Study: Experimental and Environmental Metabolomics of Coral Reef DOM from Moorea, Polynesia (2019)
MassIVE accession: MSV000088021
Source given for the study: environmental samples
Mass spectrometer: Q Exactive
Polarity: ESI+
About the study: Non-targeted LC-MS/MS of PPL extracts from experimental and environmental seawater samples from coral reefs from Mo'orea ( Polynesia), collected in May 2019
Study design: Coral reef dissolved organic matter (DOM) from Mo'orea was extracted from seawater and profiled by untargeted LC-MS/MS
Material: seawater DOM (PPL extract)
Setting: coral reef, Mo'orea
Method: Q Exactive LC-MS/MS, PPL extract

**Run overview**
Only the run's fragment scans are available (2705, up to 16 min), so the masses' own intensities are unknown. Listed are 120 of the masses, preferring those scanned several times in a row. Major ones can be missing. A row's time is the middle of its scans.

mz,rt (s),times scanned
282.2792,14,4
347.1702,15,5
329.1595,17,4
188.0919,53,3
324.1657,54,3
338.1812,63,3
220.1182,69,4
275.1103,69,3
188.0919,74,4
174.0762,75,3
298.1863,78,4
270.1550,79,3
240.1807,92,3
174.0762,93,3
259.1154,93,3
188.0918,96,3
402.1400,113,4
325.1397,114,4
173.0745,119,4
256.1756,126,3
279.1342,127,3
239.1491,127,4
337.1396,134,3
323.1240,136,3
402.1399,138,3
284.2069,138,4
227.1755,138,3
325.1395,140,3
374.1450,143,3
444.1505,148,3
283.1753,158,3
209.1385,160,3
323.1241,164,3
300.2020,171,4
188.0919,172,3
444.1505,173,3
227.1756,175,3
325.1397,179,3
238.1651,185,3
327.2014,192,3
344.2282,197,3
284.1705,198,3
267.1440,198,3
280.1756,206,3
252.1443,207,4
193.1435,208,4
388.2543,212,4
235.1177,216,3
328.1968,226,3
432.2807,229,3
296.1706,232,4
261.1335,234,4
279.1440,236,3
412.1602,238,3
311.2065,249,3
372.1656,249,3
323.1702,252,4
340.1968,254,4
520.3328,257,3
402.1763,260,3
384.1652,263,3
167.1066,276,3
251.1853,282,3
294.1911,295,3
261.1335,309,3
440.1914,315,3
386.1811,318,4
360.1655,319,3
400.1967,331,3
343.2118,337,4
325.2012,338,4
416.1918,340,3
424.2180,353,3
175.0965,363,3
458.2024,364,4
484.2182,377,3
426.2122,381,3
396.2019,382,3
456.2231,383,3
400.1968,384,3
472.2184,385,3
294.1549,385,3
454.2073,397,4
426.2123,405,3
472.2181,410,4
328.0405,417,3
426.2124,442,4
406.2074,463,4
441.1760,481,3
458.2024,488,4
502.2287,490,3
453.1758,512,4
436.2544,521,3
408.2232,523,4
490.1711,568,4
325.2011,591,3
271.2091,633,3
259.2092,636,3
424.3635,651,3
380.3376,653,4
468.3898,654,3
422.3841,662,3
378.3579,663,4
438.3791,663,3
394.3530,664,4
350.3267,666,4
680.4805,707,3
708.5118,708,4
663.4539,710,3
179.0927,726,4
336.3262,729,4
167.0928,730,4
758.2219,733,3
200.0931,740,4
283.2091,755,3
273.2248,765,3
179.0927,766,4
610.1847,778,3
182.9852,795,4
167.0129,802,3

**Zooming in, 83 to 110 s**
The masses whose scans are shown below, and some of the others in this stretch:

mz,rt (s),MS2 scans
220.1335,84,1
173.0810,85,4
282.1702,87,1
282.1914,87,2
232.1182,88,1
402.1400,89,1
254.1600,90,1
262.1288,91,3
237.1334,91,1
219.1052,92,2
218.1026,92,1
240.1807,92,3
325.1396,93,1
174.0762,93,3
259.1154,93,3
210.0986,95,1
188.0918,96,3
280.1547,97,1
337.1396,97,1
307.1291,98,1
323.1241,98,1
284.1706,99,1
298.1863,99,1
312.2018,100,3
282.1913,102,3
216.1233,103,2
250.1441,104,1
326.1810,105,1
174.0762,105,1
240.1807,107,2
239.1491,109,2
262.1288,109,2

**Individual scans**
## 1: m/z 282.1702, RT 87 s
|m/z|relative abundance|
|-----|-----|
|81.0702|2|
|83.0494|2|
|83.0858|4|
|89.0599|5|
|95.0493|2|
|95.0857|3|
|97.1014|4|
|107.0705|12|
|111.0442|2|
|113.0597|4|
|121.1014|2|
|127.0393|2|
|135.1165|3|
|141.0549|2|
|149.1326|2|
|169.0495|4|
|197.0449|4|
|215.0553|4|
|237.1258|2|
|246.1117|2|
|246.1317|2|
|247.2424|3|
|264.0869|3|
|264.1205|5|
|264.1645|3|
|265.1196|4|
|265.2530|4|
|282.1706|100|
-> Composition C15H24NO4+; not identified further.
Assigned peaks: 81.0702 = C6H9+; 83.0494 = C5H7O+; 83.0858 = C6H11+; 95.0493 = C6H7O+; 95.0857 = C7H11+; 97.1014 = C7H13+; 107.0705 = C4H11O3+; 111.0442 = C6H7O2+; 113.0597 = C6H9O2+; 121.1014 = C9H13+; 127.0393 = C6H7O3+; 135.1165 = C10H15+; 141.0549 = C7H9O3+; 149.1326 = C11H17+; 169.0495 = C8H9O4+; 282.1706 = C15H24NO4+ precursor

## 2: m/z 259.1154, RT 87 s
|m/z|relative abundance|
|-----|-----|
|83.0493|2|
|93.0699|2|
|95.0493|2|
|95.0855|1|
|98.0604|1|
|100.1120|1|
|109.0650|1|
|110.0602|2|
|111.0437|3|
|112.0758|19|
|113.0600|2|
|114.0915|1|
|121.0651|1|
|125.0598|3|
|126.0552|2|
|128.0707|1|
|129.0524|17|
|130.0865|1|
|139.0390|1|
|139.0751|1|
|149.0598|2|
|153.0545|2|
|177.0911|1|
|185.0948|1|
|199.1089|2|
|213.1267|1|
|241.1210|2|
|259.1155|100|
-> Composition C10H20NaO6+; not identified further. This ion alone may not settle the call.
Assigned peaks: 83.0493 = C5H7O+; 93.0699 = C7H9+; 95.0493 = C6H7O+; 95.0855 = C7H11+; 109.0650 = C7H9O+; 111.0437 = C6H7O2+; 113.0600 = C6H9O2+; 121.0651 = C8H9O+; 125.0598 = C7H9O2+; 129.0524 = C4H10NaO3+; 139.0390 = C7H7O3+; 139.0751 = C8H11O2+; 149.0598 = C9H9O2+; 153.0545 = C8H9O3+; 259.1155 = C10H20NaO6+ precursor

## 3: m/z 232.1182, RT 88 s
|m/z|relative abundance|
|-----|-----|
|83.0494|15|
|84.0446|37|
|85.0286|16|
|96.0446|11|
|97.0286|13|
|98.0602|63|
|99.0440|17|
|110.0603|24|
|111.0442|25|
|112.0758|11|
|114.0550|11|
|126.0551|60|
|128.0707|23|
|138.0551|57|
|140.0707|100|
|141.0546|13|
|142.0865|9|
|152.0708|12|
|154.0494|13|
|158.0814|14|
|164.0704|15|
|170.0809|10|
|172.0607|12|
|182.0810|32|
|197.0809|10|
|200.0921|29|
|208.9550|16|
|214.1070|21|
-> Composition C10H18NO5+; not identified further.
Assigned peaks: 83.0494 = C5H7O+; 84.0446 = C4H6NO+; 85.0286 = C4H5O2+; 96.0446 = C5H6NO+; 97.0286 = C5H5O2+; 98.0602 = C5H8NO+; 99.0440 = C5H7O2+; 110.0603 = C6H8NO+; 111.0442 = C6H7O2+; 112.0758 = C6H10NO+; 114.0550 = C5H8NO2+; 126.0551 = C6H8NO2+; 128.0707 = C6H10NO2+; 138.0551 = C7H8NO2+; 140.0707 = C7H10NO2+; 141.0546 = C7H9O3+; 142.0865 = C7H12NO2+; 152.0708 = C8H10NO2+; 154.0494 = C7H8NO3+; 158.0814 = C7H12NO3+; 164.0704 = C9H10NO2+; 170.0809 = C8H12NO3+; 172.0607 = C7H10NO4+; 182.0810 = C9H12NO3+; 197.0809 = C10H13O4+; 200.0921 = C9H14NO4+; 214.1070 = C10H16NO4+

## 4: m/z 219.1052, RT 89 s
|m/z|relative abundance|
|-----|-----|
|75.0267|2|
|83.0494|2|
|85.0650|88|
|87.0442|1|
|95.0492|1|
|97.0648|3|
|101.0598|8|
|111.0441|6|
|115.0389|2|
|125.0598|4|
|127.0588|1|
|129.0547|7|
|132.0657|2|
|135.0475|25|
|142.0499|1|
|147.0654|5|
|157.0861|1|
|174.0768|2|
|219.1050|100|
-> Best ion formula, uncertain: C10H19O3S+.
Assigned peaks: 85.0650 = C5H9O+; 101.0598 = C5H9O2+; 111.0441 = C6H7O2+; 125.0598 = C7H9O2+; 129.0547 = C6H9O3+; 135.0475 = C5H11O2S+; 219.1050 = C10H19O3S+ precursor

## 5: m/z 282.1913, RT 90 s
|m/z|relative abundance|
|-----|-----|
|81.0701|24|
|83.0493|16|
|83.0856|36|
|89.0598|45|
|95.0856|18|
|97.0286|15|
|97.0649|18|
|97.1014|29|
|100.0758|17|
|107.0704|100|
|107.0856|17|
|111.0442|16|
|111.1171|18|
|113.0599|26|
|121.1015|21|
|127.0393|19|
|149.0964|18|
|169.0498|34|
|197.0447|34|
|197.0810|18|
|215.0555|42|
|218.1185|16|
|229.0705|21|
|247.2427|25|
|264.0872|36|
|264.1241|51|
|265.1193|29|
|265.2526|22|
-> Best ion formula, uncertain: C12H28NO6+.
Assigned peaks: 81.0701 = C6H9+; 83.0493 = C5H7O+; 83.0856 = C6H11+; 89.0598 = C4H9O2+; 95.0856 = C7H11+; 97.0286 = C5H5O2+; 97.0649 = C6H9O+; 97.1014 = C7H13+; 100.0758 = C5H10NO+; 107.0704 = C4H11O3+; 107.0856 = C8H11+; 111.0442 = C6H7O2+; 111.1171 = C8H15+; 113.0599 = C6H9O2+; 121.1015 = C9H13+; 127.0393 = C6H7O3+; 149.0964 = C10H13O+

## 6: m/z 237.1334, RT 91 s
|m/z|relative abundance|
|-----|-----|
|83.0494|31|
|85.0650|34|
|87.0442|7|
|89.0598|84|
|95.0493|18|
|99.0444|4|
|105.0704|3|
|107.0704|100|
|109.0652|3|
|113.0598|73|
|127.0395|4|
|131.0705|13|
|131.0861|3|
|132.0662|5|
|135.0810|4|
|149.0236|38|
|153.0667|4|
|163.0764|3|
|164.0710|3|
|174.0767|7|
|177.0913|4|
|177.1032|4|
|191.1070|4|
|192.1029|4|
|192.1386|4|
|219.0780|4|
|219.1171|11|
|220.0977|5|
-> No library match. Ranked ion formulas (unconfirmed): C10H21O6+, score 0.64. If right, neutral C10H20O6, [M+H]+. Assuming C10H21O6+: fragment formulas: 131.0705 C6H11O3+, 113.0598 C6H9O2+, 107.0704 C4H11O3+, 99.0444 C5H7O2+, 95.0493 C6H7O+, 89.0598 C4H9O2+, 87.0442 C4H7O2+, 85.0650 C5H9O+, 83.0494 C5H7O+.

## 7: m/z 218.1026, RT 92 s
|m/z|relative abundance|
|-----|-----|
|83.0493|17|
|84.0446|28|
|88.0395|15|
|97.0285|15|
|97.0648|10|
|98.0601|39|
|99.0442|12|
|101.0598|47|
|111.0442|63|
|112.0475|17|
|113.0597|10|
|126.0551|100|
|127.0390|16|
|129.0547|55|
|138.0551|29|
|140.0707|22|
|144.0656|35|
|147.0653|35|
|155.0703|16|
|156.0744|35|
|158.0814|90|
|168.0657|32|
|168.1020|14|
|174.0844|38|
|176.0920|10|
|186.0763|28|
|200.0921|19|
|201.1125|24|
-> Composition C9H16NO5+; not identified further.
Assigned peaks: 83.0493 = C5H7O+; 84.0446 = C4H6NO+; 88.0395 = C3H6NO2+; 97.0285 = C5H5O2+; 97.0648 = C6H9O+; 98.0601 = C5H8NO+; 99.0442 = C5H7O2+; 101.0598 = C5H9O2+; 111.0442 = C6H7O2+; 113.0597 = C6H9O2+; 126.0551 = C6H8NO2+; 127.0390 = C6H7O3+; 129.0547 = C6H9O3+; 138.0551 = C7H8NO2+; 140.0707 = C7H10NO2+; 144.0656 = C6H10NO3+; 147.0653 = C6H11O4+; 155.0703 = C8H11O3+; 158.0814 = C7H12NO3+; 168.0657 = C8H10NO3+; 176.0920 = C7H14NO4+; 186.0763 = C8H12NO4+; 200.0921 = C9H14NO4+

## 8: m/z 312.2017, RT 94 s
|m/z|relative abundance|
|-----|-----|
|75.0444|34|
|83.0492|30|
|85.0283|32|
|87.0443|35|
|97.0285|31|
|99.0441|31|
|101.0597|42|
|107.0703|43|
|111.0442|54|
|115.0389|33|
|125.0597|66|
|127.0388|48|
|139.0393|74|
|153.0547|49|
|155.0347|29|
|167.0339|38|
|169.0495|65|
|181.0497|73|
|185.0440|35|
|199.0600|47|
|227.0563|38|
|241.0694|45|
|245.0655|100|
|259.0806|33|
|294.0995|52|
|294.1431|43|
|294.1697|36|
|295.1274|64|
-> Best ion formula, uncertain: C13H30NO7+. This ion alone may not settle the call.
Assigned peaks: 75.0444 = C3H7O2+; 83.0492 = C5H7O+; 85.0283 = C4H5O2+; 87.0443 = C4H7O2+; 97.0285 = C5H5O2+; 99.0441 = C5H7O2+; 101.0597 = C5H9O2+; 107.0703 = C4H11O3+; 111.0442 = C6H7O2+; 115.0389 = C5H7O3+; 125.0597 = C7H9O2+; 127.0388 = C6H7O3+; 139.0393 = C7H7O3+; 153.0547 = C8H9O3+; 155.0347 = C7H7O4+; 169.0495 = C8H9O4+

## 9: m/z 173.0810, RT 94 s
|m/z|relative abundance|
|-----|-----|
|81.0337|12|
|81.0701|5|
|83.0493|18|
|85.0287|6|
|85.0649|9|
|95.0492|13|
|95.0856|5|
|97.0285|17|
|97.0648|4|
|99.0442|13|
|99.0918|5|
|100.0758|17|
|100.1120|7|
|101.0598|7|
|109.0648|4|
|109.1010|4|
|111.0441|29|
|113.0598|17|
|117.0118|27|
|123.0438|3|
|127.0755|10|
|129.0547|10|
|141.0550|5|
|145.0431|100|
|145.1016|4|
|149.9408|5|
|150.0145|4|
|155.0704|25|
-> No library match. Formula: undetermined. Neutral losses: H2O to 155.0704, C2H4O2 to 113.0598. Low-mass fragments fit 155.0704 C8H11O3+, 141.0550 C7H9O3+, 129.0547 C6H9O3+, 127.0755 C7H11O2+, 113.0598 C6H9O2+, 111.0441 C6H7O2+, 101.0598 C5H9O2+, 100.0758 C5H10NO+, 99.0918 C5H11N2+, 99.0442 C5H7O2+, 97.0285 C5H5O2+, 95.0856 C7H11+, 95.0492 C6H7O+, 85.0649 C5H9O+, 85.0287 C4H5O2+, 83.0493 C5H7O+, 81.0337 C5H5O+.

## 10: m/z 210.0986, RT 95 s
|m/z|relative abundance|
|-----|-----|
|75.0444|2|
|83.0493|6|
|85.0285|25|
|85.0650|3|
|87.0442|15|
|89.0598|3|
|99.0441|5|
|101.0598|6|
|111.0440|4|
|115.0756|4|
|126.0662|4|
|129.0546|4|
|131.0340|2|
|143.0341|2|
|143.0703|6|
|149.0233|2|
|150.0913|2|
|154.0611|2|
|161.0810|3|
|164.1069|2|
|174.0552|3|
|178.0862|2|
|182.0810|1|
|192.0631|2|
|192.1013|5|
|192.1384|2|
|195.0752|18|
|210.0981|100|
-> C8H12N5O2+; most likely C8H11N5O2 as [M+H]+. No structure assigned.
Assigned peaks: 75.0444 = C3H7O2+; 83.0493 = C5H7O+; 85.0285 = C4H5O2+; 85.0650 = C5H9O+; 87.0442 = C4H7O2+; 99.0441 = C5H7O2+; 101.0598 = C5H9O2+; 126.0662 = C5H8N3O+; 154.0611 = C6H8N3O2+; 195.0752 = C7H9N5O2+•; 210.0981 = C8H12N5O2+ precursor

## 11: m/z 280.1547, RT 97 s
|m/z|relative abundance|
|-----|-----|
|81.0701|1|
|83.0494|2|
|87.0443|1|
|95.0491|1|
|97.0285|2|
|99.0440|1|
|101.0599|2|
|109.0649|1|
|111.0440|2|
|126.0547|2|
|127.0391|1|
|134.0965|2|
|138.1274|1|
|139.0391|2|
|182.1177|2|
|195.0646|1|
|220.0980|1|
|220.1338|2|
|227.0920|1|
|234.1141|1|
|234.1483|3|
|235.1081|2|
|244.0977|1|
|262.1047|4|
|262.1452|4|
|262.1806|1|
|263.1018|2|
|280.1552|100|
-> Composition C15H22NO4+; not identified further.
Assigned peaks: 81.0701 = C6H9+; 83.0494 = C5H7O+; 87.0443 = C4H7O2+; 95.0491 = C6H7O+; 97.0285 = C5H5O2+; 99.0440 = C5H7O2+; 101.0599 = C5H9O2+; 109.0649 = C7H9O+; 111.0440 = C6H7O2+; 126.0547 = C6H8NO2+; 127.0391 = C6H7O3+; 134.0965 = C9H12N+; 138.1274 = C9H16N+; 139.0391 = C7H7O3+; 182.1177 = C10H16NO2+; 195.0646 = C10H11O4+; 220.0980 = C12H14NO3+; 220.1338 = C13H18NO2+; 234.1483 = C14H20NO2+; 280.1552 = C15H22NO4+ precursor

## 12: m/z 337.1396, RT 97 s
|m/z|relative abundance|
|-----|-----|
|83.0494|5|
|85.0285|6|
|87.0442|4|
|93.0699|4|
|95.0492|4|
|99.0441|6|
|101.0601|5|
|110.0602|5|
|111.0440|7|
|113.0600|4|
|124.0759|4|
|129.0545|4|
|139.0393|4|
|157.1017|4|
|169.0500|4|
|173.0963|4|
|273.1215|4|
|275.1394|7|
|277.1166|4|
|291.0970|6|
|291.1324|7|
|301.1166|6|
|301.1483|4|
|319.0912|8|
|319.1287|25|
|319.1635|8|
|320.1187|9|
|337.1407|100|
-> Composition C16H21N2O6+; not identified further. This scan alone may not settle the call.
Assigned peaks: 83.0494 = C5H7O+; 85.0285 = C4H5O2+; 87.0442 = C4H7O2+; 93.0699 = C7H9+; 95.0492 = C6H7O+; 99.0441 = C5H7O2+; 101.0601 = C5H9O2+; 110.0602 = C6H8NO+; 111.0440 = C6H7O2+; 113.0600 = C6H9O2+; 124.0759 = C7H10NO+; 129.0545 = C6H9O3+; 139.0393 = C7H7O3+; 157.1017 = C12H13+; 169.0500 = C8H9O4+; 173.0963 = C12H13O+; 273.1215 = C12H19NO6+•; 275.1394 = C15H19N2O3+; 291.0970 = C14H15N2O5+; 319.1287 = C16H19N2O5+; 337.1407 = C16H21N2O6+ precursor

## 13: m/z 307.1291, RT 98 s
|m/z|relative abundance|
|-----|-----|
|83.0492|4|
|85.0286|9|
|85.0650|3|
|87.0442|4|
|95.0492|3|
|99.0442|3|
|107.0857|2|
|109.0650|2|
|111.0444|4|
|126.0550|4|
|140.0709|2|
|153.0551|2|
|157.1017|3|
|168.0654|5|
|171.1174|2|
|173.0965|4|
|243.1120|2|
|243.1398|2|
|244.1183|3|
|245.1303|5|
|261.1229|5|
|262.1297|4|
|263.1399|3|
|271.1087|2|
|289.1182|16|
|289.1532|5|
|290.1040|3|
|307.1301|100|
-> Composition C15H19N2O5+; not identified further.
Assigned peaks: 83.0492 = C5H7O+; 85.0286 = C4H5O2+; 85.0650 = C5H9O+; 87.0442 = C4H7O2+; 95.0492 = C6H7O+; 99.0442 = C5H7O2+; 107.0857 = C8H11+; 109.0650 = C7H9O+; 111.0444 = C6H7O2+; 126.0550 = C6H8NO2+; 140.0709 = C7H10NO2+; 153.0551 = C8H9O3+; 157.1017 = C12H13+; 168.0654 = C8H10NO3+; 171.1174 = C13H15+; 173.0965 = C12H13O+; 243.1120 = C14H15N2O2+; 261.1229 = C14H17N2O3+; 263.1399 = C14H19N2O3+; 271.1087 = C15H15N2O3+; 289.1182 = C15H17N2O4+; 307.1301 = C15H19N2O5+ precursor

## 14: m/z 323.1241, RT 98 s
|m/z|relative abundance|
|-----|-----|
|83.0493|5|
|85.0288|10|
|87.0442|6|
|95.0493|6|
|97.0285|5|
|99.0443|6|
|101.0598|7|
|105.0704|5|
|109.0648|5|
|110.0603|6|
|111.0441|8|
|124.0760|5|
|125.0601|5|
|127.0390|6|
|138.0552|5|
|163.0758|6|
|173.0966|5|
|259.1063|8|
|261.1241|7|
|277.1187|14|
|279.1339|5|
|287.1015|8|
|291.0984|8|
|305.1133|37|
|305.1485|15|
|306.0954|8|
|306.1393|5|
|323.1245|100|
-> Composition C15H19N2O6+; not identified further.
Assigned peaks: 83.0493 = C5H7O+; 85.0288 = C4H5O2+; 87.0442 = C4H7O2+; 95.0493 = C6H7O+; 97.0285 = C5H5O2+; 99.0443 = C5H7O2+; 101.0598 = C5H9O2+; 105.0704 = C8H9+; 109.0648 = C7H9O+; 110.0603 = C6H8NO+; 111.0441 = C6H7O2+; 124.0760 = C7H10NO+; 125.0601 = C7H9O2+; 127.0390 = C6H7O3+; 138.0552 = C7H8NO2+; 163.0758 = C10H11O2+; 173.0966 = C12H13O+; 259.1063 = C11H17NO6+•; 261.1241 = C14H17N2O3+; 277.1187 = C14H17N2O4+; 279.1339 = C14H19N2O4+; 291.0984 = C14H15N2O5+; 305.1133 = C15H17N2O5+; 323.1245 = C15H19N2O6+ precursor

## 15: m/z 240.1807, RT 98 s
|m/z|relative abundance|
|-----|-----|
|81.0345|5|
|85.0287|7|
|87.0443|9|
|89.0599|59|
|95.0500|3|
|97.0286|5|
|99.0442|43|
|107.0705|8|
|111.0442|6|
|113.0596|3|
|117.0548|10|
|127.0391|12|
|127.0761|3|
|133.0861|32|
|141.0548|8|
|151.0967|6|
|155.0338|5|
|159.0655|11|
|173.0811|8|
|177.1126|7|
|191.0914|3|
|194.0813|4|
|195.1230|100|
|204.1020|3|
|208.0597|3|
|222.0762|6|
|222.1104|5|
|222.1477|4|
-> C10H26NO5+; most likely C10H22O5 as [M+NH4]+. No structure assigned.
Assigned peaks: 81.0345 = C5H5O+; 85.0287 = C4H5O2+; 87.0443 = C4H7O2+; 89.0599 = C4H9O2+; 97.0286 = C5H5O2+; 99.0442 = C5H7O2+; 107.0705 = C4H11O3+; 111.0442 = C6H7O2+; 117.0548 = C5H9O3+; 151.0967 = C6H15O4+; 177.1126 = C8H17O4+; 195.1230 = C8H19O5+

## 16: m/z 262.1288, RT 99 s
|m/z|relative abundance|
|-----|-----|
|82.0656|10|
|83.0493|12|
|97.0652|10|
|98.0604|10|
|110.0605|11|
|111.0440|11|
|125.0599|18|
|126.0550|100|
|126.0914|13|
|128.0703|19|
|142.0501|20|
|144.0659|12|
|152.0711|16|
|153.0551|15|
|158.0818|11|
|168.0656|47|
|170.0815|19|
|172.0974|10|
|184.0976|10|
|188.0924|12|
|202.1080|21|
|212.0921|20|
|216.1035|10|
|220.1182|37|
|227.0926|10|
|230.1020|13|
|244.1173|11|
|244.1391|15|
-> Composition C11H20NO6+; not identified further.
Assigned peaks: 82.0656 = C5H8N+; 83.0493 = C5H7O+; 97.0652 = C6H9O+; 98.0604 = C5H8NO+; 110.0605 = C6H8NO+; 111.0440 = C6H7O2+; 125.0599 = C7H9O2+; 126.0550 = C6H8NO2+; 126.0914 = C7H12NO+; 128.0703 = C6H10NO2+; 142.0501 = C6H8NO3+; 144.0659 = C6H10NO3+; 152.0711 = C8H10NO2+; 153.0551 = C8H9O3+; 158.0818 = C7H12NO3+; 168.0656 = C8H10NO3+; 170.0815 = C8H12NO3+; 172.0974 = C8H14NO3+; 184.0976 = C9H14NO3+; 188.0924 = C8H14NO4+; 202.1080 = C9H16NO4+; 212.0921 = C10H14NO4+; 220.1182 = C9H18NO5+; 230.1020 = C10H16NO5+; 244.1173 = C11H18NO5+

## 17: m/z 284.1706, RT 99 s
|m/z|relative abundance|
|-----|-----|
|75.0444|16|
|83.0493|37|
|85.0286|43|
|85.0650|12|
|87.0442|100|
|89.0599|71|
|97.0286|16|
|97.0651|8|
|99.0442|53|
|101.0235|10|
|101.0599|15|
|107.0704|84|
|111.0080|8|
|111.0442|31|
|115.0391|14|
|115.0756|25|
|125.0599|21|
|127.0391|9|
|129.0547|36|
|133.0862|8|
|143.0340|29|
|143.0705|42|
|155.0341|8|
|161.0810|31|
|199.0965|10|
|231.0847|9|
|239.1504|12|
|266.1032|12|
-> C11H26NO7+; most likely C11H22O7 as [M+NH4]+. No structure assigned.
Assigned peaks: 75.0444 = C3H7O2+; 83.0493 = C5H7O+; 85.0286 = C4H5O2+; 85.0650 = C5H9O+; 87.0442 = C4H7O2+; 89.0599 = C4H9O2+; 97.0286 = C5H5O2+; 97.0651 = C6H9O+; 99.0442 = C5H7O2+; 101.0235 = C4H5O3+; 101.0599 = C5H9O2+; 107.0704 = C4H11O3+; 111.0080 = C5H3O3+; 111.0442 = C6H7O2+; 115.0391 = C5H7O3+; 115.0756 = C6H11O2+; 125.0599 = C7H9O2+; 127.0391 = C6H7O3+; 129.0547 = C6H9O3+; 133.0862 = C6H13O3+; 143.0340 = C6H7O4+; 143.0705 = C7H11O3+; 155.0341 = C7H7O4+; 199.0965 = C10H15O4+

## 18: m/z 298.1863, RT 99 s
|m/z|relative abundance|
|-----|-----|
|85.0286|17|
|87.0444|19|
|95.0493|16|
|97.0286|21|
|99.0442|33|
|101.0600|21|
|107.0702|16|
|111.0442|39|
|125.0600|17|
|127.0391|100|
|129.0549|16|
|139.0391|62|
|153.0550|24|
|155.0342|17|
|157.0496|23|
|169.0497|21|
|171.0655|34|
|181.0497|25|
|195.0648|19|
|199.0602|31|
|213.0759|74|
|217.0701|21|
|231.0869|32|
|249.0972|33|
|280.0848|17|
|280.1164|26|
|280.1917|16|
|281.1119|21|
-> C12H28NO7+; most likely C12H24O7 as [M+NH4]+. No structure assigned. This scan alone may not settle the call.
Assigned peaks: 85.0286 = C4H5O2+; 87.0444 = C4H7O2+; 95.0493 = C6H7O+; 97.0286 = C5H5O2+; 99.0442 = C5H7O2+; 101.0600 = C5H9O2+; 107.0702 = C4H11O3+; 111.0442 = C6H7O2+; 125.0600 = C7H9O2+; 127.0391 = C6H7O3+; 129.0549 = C6H9O3+; 139.0391 = C7H7O3+; 153.0550 = C8H9O3+; 155.0342 = C7H7O4+; 157.0496 = C7H9O4+
Candidates for C12H24O7 [M+NH4]+, with the chance of each: CCOC(=O)COCCOCCOCCOCCO, p=0.43; none of these, p=0.57

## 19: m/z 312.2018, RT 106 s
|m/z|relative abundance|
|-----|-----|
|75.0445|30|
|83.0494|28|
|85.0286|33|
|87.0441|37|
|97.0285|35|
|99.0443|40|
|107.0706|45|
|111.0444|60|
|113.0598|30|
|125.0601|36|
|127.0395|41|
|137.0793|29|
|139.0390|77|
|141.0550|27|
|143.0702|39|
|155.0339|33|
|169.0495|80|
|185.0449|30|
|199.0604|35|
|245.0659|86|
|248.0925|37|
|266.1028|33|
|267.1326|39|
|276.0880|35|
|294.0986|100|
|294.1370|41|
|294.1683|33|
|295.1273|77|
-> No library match. Formula: undetermined. Low-mass fragments fit 111.0444 C6H7O2+, 107.0706 C4H11O3+, 99.0443 C5H7O2+, 97.0285 C5H5O2+, 87.0441 C4H7O2+, 85.0286 C4H5O2+, 83.0494 C5H7O+, 75.0445 C3H7O2+.

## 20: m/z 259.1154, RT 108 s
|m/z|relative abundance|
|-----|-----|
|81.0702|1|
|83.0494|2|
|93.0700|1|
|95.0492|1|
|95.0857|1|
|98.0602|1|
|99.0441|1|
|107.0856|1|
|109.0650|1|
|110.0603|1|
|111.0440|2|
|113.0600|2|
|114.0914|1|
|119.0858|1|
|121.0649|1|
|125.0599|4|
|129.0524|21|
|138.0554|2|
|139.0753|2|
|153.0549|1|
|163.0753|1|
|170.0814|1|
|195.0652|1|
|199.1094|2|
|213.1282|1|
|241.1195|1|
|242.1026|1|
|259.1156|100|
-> C10H20NaO6+; most likely C10H20O6 as [M+Na]+. No structure assigned. This ion alone may not settle the call.
Assigned peaks: 81.0702 = C6H9+; 83.0494 = C5H7O+; 93.0700 = C7H9+; 95.0492 = C6H7O+; 95.0857 = C7H11+; 99.0441 = C5H7O2+; 107.0856 = C8H11+; 109.0650 = C7H9O+; 111.0440 = C6H7O2+; 113.0600 = C6H9O2+; 119.0858 = C9H11+; 121.0649 = C8H9O+; 125.0599 = C7H9O2+; 129.0524 = C4H10NaO3+; 139.0753 = C8H11O2+; 153.0549 = C8H9O3+; 163.0753 = C10H11O2+; 259.1156 = C10H20NaO6+ precursor

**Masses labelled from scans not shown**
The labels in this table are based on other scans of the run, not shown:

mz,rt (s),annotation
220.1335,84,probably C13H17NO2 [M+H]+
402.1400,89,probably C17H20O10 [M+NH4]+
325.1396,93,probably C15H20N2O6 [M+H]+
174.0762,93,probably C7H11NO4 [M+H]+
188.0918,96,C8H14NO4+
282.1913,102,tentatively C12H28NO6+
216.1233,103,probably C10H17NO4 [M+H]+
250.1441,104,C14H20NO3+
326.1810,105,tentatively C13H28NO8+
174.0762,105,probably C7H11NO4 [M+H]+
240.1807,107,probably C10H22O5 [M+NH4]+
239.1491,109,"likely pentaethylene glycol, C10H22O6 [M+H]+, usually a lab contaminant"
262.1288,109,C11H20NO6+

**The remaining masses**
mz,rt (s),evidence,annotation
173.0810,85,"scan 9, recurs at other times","not assigned (perhaps background, or a peak's tail)"
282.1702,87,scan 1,C15H24NO4+
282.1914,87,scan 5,tentatively C12H28NO6+
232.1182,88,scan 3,C10H18NO5+
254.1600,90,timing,probably [M+NH4]+ of the molecule that gives 259.1154 (C10H20O6)
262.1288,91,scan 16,C11H20NO6+
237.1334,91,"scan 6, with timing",probably [M+H]+ of the molecule that gives 259.1154 (C10H20O6)
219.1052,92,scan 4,tentatively C10H19O3S+
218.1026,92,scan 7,C9H16NO5+
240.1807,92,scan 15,probably C10H22O5 [M+NH4]+
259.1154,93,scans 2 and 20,probably C10H20O6 [M+Na]+
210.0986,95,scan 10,probably C8H11N5O2 [M+H]+
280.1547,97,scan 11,C15H22NO4+
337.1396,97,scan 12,probably C16H21N2O6+
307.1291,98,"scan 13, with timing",probably [M+H-H2O]+ of the molecule that gives 325.1396 (C15H20N2O6)
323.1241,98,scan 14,C15H19N2O6+
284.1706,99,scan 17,probably C11H22O7 [M+NH4]+
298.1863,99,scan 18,probably C12H24O7 [M+NH4]+
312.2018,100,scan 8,tentatively C13H30NO7+

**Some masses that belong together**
- At 93 s, 2 masses probably come from one molecule, C15H20N2O6: 325.1396 [M+H]+ and 307.1291 [M+H-H2O]+.
- At 93 s, 3 masses probably come from one molecule, C10H20O6: 259.1154 [M+Na]+, 237.1334 [M+H]+ and 254.1600 [M+NH4]+.